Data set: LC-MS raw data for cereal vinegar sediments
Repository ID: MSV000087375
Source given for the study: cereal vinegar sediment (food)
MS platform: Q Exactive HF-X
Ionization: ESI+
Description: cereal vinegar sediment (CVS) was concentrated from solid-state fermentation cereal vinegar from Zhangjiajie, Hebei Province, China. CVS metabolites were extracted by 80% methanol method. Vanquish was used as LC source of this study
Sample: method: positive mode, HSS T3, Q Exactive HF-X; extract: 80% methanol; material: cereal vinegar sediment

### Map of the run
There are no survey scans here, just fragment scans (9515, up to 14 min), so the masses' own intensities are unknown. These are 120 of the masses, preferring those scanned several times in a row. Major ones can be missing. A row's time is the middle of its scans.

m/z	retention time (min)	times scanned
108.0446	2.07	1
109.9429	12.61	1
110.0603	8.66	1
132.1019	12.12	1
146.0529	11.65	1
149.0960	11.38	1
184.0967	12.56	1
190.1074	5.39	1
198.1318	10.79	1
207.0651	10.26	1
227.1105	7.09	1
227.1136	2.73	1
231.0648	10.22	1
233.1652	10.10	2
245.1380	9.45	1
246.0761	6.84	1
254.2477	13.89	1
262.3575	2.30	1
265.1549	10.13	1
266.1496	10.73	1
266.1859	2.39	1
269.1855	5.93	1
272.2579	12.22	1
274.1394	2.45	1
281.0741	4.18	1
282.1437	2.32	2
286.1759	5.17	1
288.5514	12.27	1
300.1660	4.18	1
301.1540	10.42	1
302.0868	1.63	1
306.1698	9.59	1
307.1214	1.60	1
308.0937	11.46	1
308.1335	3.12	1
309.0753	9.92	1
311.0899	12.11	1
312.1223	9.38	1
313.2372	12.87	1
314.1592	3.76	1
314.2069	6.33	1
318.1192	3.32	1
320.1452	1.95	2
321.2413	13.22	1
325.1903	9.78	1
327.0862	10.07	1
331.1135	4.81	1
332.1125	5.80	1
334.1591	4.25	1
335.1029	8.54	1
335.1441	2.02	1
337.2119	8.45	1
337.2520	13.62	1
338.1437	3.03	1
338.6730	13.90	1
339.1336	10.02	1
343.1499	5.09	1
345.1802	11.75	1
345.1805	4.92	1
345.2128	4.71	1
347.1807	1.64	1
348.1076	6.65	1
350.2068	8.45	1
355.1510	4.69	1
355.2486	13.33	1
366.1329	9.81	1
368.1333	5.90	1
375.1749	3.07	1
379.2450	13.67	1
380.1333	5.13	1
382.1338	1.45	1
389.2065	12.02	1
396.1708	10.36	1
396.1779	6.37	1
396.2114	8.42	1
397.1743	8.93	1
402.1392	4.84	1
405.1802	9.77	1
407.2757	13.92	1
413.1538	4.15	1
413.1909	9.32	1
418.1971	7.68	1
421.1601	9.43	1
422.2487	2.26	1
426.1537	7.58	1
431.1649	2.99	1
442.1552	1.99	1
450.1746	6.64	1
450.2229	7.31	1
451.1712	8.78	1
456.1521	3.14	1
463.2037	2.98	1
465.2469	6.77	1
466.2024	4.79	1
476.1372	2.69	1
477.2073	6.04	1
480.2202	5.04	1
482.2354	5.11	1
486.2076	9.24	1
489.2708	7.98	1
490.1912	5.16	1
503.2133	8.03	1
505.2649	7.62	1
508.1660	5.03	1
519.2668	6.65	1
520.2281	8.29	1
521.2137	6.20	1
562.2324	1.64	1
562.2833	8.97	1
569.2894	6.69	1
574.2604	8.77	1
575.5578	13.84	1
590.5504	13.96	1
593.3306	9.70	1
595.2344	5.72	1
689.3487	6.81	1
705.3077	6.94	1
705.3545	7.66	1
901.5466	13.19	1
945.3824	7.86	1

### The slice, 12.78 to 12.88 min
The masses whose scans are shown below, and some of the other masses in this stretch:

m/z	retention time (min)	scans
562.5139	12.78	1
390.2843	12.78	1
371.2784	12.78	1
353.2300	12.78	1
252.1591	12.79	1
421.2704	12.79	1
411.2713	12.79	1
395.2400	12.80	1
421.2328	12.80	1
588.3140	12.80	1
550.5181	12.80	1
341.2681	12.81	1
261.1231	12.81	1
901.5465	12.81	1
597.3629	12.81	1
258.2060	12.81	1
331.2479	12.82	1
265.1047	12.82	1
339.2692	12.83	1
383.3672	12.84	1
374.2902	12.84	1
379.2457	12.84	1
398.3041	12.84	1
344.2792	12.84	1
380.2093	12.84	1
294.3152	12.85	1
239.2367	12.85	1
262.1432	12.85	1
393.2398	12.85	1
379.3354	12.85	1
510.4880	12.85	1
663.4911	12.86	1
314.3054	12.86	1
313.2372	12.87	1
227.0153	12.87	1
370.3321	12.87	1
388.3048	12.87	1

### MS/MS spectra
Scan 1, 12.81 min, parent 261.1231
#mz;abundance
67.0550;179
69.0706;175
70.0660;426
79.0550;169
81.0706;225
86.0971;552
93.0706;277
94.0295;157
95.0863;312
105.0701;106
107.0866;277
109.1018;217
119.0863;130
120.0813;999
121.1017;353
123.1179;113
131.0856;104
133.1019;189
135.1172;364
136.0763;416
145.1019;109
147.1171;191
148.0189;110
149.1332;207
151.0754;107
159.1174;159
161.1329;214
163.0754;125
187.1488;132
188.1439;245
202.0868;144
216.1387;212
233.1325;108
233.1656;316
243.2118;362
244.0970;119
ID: Neutral losses: NH3 to 244.0970. Tentative formulas, best first: C14H17N2O3+ 0.88. Under C14H17N2O3+: fragments: 244.0970 C14H14NO3+, 202.0868 C12H12NO2+, 163.0754 C10H11O2+, 161.1329 C12H17+, 159.1174 C12H15+, 151.0754 C9H11O2+, 149.1332 C11H17+, 147.1171 C11H15+, 145.1019 C11H13+, 136.0763 C8H10NO+, 135.1172 C10H15+, 133.1019 C10H13+, 131.0856 C10H11+, 121.1017 C9H13+, 120.0813 C8H10N+, 119.0863 C9H11+, 109.1018 C8H13+, 107.0866 C8H11+, 105.0701 C8H9+, 95.0863 C7H11+, 94.0295 C5H4NO+, 93.0706 C7H9+, 86.0971 C5H12N+, 81.0706 C6H9+, 79.0550 C6H7+, 70.0660 C4H8N+, 69.0706 C5H9+, 67.0550 C5H7+. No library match.

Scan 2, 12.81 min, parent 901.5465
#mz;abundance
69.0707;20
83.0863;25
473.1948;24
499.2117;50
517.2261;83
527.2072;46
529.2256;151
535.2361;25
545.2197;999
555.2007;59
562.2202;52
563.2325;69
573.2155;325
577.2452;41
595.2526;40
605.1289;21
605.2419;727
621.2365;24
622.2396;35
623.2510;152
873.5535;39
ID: Likely formula C55H72N4O7 ([M+H]+, ion C55H73N4O7+).
Fragment ions: m/z 545.2197 C33H29N4O4+; m/z 563.2325 C33H31N4O5+; m/z 573.2155 C34H29N4O5+; m/z 577.2452 C34H33N4O5+; m/z 605.2419 C35H33N4O6+; m/z 623.2510 C35H35N4O7+

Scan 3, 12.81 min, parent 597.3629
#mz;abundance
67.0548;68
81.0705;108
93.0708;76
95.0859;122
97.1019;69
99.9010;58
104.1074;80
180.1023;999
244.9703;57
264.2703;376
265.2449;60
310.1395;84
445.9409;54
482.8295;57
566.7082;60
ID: By mass alone: 104.1074 C5H14NO+, 97.1019 C7H13+, 95.0859 C7H11+, 93.0708 C7H9+, 81.0705 C6H9+, 67.0548 C5H7+. No confident formula. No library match.

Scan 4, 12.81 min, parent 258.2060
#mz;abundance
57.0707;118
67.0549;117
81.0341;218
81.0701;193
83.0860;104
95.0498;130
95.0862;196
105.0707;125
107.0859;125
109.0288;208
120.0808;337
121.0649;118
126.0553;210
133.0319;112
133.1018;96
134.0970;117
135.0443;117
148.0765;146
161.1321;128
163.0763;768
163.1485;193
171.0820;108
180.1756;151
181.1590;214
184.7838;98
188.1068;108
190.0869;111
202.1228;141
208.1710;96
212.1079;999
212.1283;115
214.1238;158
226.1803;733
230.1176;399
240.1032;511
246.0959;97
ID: Neutral losses: CH4O to 226.1803. By mass alone: 95.0862 C7H11+, 83.0860 C6H11+, 81.0701 C6H9+, 67.0549 C5H7+, 57.0707 C4H9+. No confident formula. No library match.

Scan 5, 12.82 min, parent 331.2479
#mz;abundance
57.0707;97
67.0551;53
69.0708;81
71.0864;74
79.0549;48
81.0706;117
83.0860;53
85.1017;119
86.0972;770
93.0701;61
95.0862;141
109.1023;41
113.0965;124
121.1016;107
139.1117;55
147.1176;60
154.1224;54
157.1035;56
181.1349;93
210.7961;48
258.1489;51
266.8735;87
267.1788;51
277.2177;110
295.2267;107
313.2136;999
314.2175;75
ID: Neutral losses: 3 H2O to 277.2177. By mass alone: 147.1176 C11H15+, 121.1016 C9H13+, 113.0965 C7H13O+, 95.0862 C7H11+, 93.0701 C7H9+, 86.0972 C5H12N+, 85.1017 C6H13+, 83.0860 C6H11+, 81.0706 C6H9+, 71.0864 C5H11+, 67.0551 C5H7+, 57.0707 C4H9+. Possible markers: 86.0972 (leucine or isoleucine immonium). No confident formula. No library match.

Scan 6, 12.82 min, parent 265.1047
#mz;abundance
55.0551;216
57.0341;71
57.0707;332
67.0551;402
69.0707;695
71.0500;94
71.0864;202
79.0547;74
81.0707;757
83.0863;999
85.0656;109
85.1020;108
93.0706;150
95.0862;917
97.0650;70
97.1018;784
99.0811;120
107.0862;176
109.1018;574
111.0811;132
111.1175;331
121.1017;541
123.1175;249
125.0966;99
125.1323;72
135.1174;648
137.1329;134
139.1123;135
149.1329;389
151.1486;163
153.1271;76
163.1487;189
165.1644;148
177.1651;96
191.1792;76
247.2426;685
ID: By mass alone: 139.1123 C9H15O+, 137.1329 C10H17+, 135.1174 C10H15+, 125.0966 C8H13O+, 123.1175 C9H15+, 121.1017 C9H13+, 111.1175 C8H15+, 111.0811 C7H11O+, 109.1018 C8H13+, 107.0862 C8H11+, 99.0811 C6H11O+, 97.1018 C7H13+, 97.0650 C6H9O+, 95.0862 C7H11+, 93.0706 C7H9+, 85.1020 C6H13+, 85.0656 C5H9O+, 83.0863 C6H11+, 81.0707 C6H9+, 79.0547 C6H7+, 71.0864 C5H11+, 71.0500 C4H7O+, 69.0707 C5H9+, 67.0551 C5H7+, 57.0707 C4H9+, 57.0341 C3H5O+, 55.0551 C4H7+. Tentative formulas, best first: C18H17S+ 0.15. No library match.

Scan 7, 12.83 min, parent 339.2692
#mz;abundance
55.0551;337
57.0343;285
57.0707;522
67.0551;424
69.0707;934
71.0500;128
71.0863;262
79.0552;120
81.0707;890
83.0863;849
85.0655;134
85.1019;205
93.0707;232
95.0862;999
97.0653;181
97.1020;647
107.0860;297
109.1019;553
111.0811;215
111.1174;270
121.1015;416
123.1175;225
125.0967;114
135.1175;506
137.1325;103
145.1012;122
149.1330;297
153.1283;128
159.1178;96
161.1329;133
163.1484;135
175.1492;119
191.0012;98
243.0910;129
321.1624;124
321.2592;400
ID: Tentative formulas, best first: C24H35O+ 0.80. Under C24H35O+: fragments: 321.2592 C24H33+, 175.1492 C13H19+, 163.1484 C12H19+, 161.1329 C12H17+, 159.1178 C12H15+, 153.1283 C10H17O+, 149.1330 C11H17+, 145.1012 C11H13+, 137.1325 C10H17+, 135.1175 C10H15+, 125.0967 C8H13O+, 123.1175 C9H15+, 121.1015 C9H13+, 111.1174 C8H15+, 111.0811 C7H11O+, 109.1019 C8H13+, 107.0860 C8H11+, 97.1020 C7H13+, 97.0653 C6H9O+, 95.0862 C7H11+, 93.0707 C7H9+, 85.1019 C6H13+, 85.0655 C5H9O+, 83.0863 C6H11+, 81.0707 C6H9+, 79.0552 C6H7+, 71.0863 C5H11+, 71.0500 C4H7O+, 69.0707 C5H9+, 67.0551 C5H7+, 57.0707 C4H9+, 57.0343 C3H5O+, 55.0551 C4H7+. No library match.

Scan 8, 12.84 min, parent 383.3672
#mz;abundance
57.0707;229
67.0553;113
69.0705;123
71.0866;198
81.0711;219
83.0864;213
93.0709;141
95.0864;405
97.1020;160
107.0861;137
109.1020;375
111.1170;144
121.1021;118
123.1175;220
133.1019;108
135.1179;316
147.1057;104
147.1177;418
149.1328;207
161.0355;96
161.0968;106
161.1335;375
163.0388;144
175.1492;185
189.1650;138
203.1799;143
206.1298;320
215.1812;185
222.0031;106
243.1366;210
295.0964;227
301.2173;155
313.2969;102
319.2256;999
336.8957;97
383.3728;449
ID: The ion is C28H47+.
Fragment ions: m/z 57.0707 C4H9+; m/z 67.0553 C5H7+; m/z 69.0705 C5H9+; m/z 71.0866 C5H11+; m/z 81.0711 C6H9+; m/z 83.0864 C6H11+; m/z 93.0709 C7H9+; m/z 95.0864 C7H11+; m/z 97.1020 C7H13+; m/z 107.0861 C8H11+; m/z 109.1020 C8H13+; m/z 111.1170 C8H15+; m/z 121.1021 C9H13+; m/z 123.1175 C9H15+; m/z 133.1019 C10H13+; m/z 135.1179 C10H15+; m/z 147.1177 C11H15+; m/z 149.1328 C11H17+; m/z 161.1335 C12H17+; m/z 175.1492 C13H19+; m/z 189.1650 C14H21+; m/z 203.1799 C15H23+; m/z 215.1812 C16H23+; m/z 383.3728 C28H47+ (precursor)
Chance of each structure: Campesterol, CC(C)C(C)CCC(C)C1CCC2C3CC=C4CC(O)CCC4(C)C3CCC12C as [M+H-H2O]+ 0.09; 6alpha-hydroxycampestanol, CC(C)C(C)CCC(C)C1CCC2C3CC(O)C4CC(O)CCC4(C)C3CCC12C as [M+H-2H2O]+ 0.03; not listed 0.88

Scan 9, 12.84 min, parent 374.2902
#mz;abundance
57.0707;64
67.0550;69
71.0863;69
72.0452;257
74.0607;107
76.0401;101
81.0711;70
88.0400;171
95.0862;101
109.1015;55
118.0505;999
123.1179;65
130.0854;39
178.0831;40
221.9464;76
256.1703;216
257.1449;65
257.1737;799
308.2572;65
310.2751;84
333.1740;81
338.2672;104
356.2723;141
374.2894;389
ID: By mass alone: 123.1179 C9H15+, 118.0505 C4H8NO3+, 109.1015 C8H13+, 95.0862 C7H11+, 88.0400 C3H6NO2+, 76.0401 C2H6NO2+, 74.0607 C3H8NO+, 72.0452 C3H6NO+, 71.0863 C5H11+, 67.0550 C5H7+, 57.0707 C4H9+. No confident formula. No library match.

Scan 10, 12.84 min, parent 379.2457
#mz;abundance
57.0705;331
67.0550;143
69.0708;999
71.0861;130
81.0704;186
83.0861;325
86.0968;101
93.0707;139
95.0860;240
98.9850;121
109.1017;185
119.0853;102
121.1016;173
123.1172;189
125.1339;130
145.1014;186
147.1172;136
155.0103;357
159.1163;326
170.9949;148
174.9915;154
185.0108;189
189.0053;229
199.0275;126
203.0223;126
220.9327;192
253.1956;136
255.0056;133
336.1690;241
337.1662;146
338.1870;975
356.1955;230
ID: By mass alone: 147.1172 C11H15+, 145.1014 C11H13+, 123.1172 C9H15+, 121.1016 C9H13+, 109.1017 C8H13+, 95.0860 C7H11+, 93.0707 C7H9+, 86.0968 C5H12N+, 83.0861 C6H11+, 81.0704 C6H9+, 71.0861 C5H11+, 69.0708 C5H9+, 67.0550 C5H7+, 57.0705 C4H9+. No confident formula. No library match.

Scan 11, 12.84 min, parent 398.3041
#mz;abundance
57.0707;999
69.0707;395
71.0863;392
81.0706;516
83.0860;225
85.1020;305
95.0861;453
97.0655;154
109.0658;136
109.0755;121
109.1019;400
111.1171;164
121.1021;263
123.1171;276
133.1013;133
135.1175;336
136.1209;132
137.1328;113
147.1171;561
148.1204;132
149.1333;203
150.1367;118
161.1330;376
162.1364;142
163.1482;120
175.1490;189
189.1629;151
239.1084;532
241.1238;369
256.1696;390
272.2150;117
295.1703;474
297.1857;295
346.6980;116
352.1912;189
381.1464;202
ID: Tentative formulas, best first: C26H40NO2+ 0.57. Under C26H40NO2+: fragments: 297.1857 C20H25O2+, 241.1238 C16H17O2+, 175.1490 C13H19+, 163.1482 C12H19+, 161.1330 C12H17+, 149.1333 C11H17+, 147.1171 C11H15+, 137.1328 C10H17+, 135.1175 C10H15+, 133.1013 C10H13+, 123.1171 C9H15+, 121.1021 C9H13+, 111.1171 C8H15+, 109.1019 C8H13+, 109.0658 C7H9O+, 97.0655 C6H9O+, 95.0861 C7H11+, 85.1020 C6H13+, 83.0860 C6H11+, 81.0706 C6H9+, 71.0863 C5H11+, 69.0707 C5H9+, 57.0707 C4H9+. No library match.

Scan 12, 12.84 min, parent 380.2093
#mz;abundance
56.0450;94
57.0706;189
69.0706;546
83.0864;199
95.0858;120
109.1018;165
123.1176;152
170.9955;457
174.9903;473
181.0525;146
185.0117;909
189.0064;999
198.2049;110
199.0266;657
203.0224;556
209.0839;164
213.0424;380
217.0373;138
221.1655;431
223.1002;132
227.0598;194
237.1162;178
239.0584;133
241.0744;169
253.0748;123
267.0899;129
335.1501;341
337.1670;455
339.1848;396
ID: Reads as metal adduct ion.

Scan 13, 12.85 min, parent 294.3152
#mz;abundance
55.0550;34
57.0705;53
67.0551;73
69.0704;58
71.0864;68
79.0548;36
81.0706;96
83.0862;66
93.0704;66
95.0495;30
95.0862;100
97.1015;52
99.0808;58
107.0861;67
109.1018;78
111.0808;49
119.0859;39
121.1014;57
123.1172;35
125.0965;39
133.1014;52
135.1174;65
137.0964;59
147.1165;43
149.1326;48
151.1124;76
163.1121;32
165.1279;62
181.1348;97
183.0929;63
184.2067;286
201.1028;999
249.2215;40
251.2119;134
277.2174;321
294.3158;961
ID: Best ion formula, uncertain: C20H40N+. This ion alone may not settle the call.

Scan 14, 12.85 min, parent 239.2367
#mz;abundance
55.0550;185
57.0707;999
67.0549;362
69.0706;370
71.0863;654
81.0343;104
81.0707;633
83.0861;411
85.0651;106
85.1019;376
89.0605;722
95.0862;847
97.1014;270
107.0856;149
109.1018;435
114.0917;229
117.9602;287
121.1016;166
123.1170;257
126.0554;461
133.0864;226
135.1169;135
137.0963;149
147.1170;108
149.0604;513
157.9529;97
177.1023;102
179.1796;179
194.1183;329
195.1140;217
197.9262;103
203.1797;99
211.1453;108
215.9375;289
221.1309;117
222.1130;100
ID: The ion is C16H31O+.
Fragment ions: m/z 55.0550 C4H7+; m/z 57.0707 C4H9+; m/z 67.0549 C5H7+; m/z 69.0706 C5H9+; m/z 71.0863 C5H11+; m/z 81.0707 C6H9+; m/z 83.0861 C6H11+; m/z 85.0651 C5H9O+; m/z 85.1019 C6H13+; m/z 95.0862 C7H11+; m/z 97.1014 C7H13+; m/z 107.0856 C8H11+; m/z 109.1018 C8H13+; m/z 121.1016 C9H13+; m/z 123.1170 C9H15+; m/z 179.1796 C13H23+ (C3H8O lost)

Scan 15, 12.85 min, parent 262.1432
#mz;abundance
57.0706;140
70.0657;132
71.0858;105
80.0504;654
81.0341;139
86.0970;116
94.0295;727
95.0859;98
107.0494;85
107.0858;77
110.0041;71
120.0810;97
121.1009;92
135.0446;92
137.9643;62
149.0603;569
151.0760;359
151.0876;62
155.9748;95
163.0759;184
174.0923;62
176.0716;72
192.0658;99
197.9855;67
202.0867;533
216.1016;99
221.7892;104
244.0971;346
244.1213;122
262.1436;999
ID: The ion is C15H20NO3+.
Fragment ions: m/z 57.0706 C4H9+; m/z 70.0657 C4H8N+; m/z 71.0858 C5H11+; m/z 80.0504 C5H6N+; m/z 81.0341 C5H5O+; m/z 86.0970 C5H12N+; m/z 94.0295 C5H4NO+; m/z 95.0859 C7H11+; m/z 107.0494 C7H7O+; m/z 107.0858 C8H11+; m/z 120.0810 C8H10N+; m/z 121.1009 C9H13+; m/z 135.0446 C8H7O2+; m/z 149.0603 C9H9O2+; m/z 151.0760 C9H11O2+; m/z 163.0759 C10H11O2+ (C5H9NO lost); m/z 174.0923 C11H12NO+ (C4H8O2 lost); m/z 176.0716 C10H10NO2+ (C5H10O lost); m/z 192.0658 C10H10NO3+ (C5H10 lost); m/z 202.0867 C12H12NO2+ (C3H8O lost); m/z 262.1436 C15H20NO3+ (precursor)

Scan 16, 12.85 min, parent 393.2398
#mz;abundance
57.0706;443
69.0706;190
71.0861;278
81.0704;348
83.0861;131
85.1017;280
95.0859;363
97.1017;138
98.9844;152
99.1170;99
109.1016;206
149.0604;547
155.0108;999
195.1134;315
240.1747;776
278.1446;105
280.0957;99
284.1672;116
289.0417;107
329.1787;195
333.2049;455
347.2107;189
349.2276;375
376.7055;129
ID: The ion is C19H38O6P+. This scan alone may not settle the call.
Fragment ions: m/z 57.0706 C4H9+; m/z 69.0706 C5H9+; m/z 71.0861 C5H11+; m/z 81.0704 C6H9+; m/z 83.0861 C6H11+; m/z 85.1017 C6H13+; m/z 95.0859 C7H11+; m/z 97.1017 C7H13+; m/z 98.9844 H4O4P+; m/z 99.1170 C7H15+; m/z 109.1016 C8H13+; m/z 149.0604 C9H9O2+; m/z 155.0108 C3H8O5P+
Chance of each structure for C19H37O6P [M+H]+: CPA(16:0/0:0), CCCCCCCCCCCCCCCC(=O)OCC1COP(=O)(O)O1 0.29; not listed 0.71

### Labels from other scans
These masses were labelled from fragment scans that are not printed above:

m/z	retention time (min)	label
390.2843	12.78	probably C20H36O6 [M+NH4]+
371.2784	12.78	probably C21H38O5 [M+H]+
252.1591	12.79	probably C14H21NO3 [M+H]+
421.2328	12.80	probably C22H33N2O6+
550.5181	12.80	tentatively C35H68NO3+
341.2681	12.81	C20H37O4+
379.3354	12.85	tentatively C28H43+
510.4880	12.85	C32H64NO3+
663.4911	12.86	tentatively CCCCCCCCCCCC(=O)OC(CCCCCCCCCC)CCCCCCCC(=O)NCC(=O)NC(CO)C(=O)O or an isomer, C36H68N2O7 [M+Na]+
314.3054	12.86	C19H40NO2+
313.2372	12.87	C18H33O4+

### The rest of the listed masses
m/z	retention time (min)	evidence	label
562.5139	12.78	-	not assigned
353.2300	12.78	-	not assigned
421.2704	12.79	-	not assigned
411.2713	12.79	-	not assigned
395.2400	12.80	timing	probably [M+Na]+ of the molecule that gives 390.2843 (C20H36O6)
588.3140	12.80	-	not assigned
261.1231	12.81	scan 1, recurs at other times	not assigned (perhaps background, or a peak's tail)
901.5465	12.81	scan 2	probably C55H72N4O7 [M+H]+
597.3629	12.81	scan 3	not assigned
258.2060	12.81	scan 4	not assigned
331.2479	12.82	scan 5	not assigned
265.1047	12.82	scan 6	not assigned
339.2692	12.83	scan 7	not assigned
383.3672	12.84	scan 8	C28H47+
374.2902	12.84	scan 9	not assigned
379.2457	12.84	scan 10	not assigned
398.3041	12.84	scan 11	not assigned
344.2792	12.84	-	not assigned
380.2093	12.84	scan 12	probably a metal adduct ion
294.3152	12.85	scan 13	tentatively C20H40N+
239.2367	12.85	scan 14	C16H31O+
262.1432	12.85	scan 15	C15H20NO3+
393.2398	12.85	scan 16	probably C19H38O6P+
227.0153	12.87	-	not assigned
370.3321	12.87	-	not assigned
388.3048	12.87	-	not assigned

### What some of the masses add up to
- At 12.78 min, 2 masses probably come from one molecule, C20H36O6: 390.2843 [M+NH4]+ and 395.2400 [M+Na]+.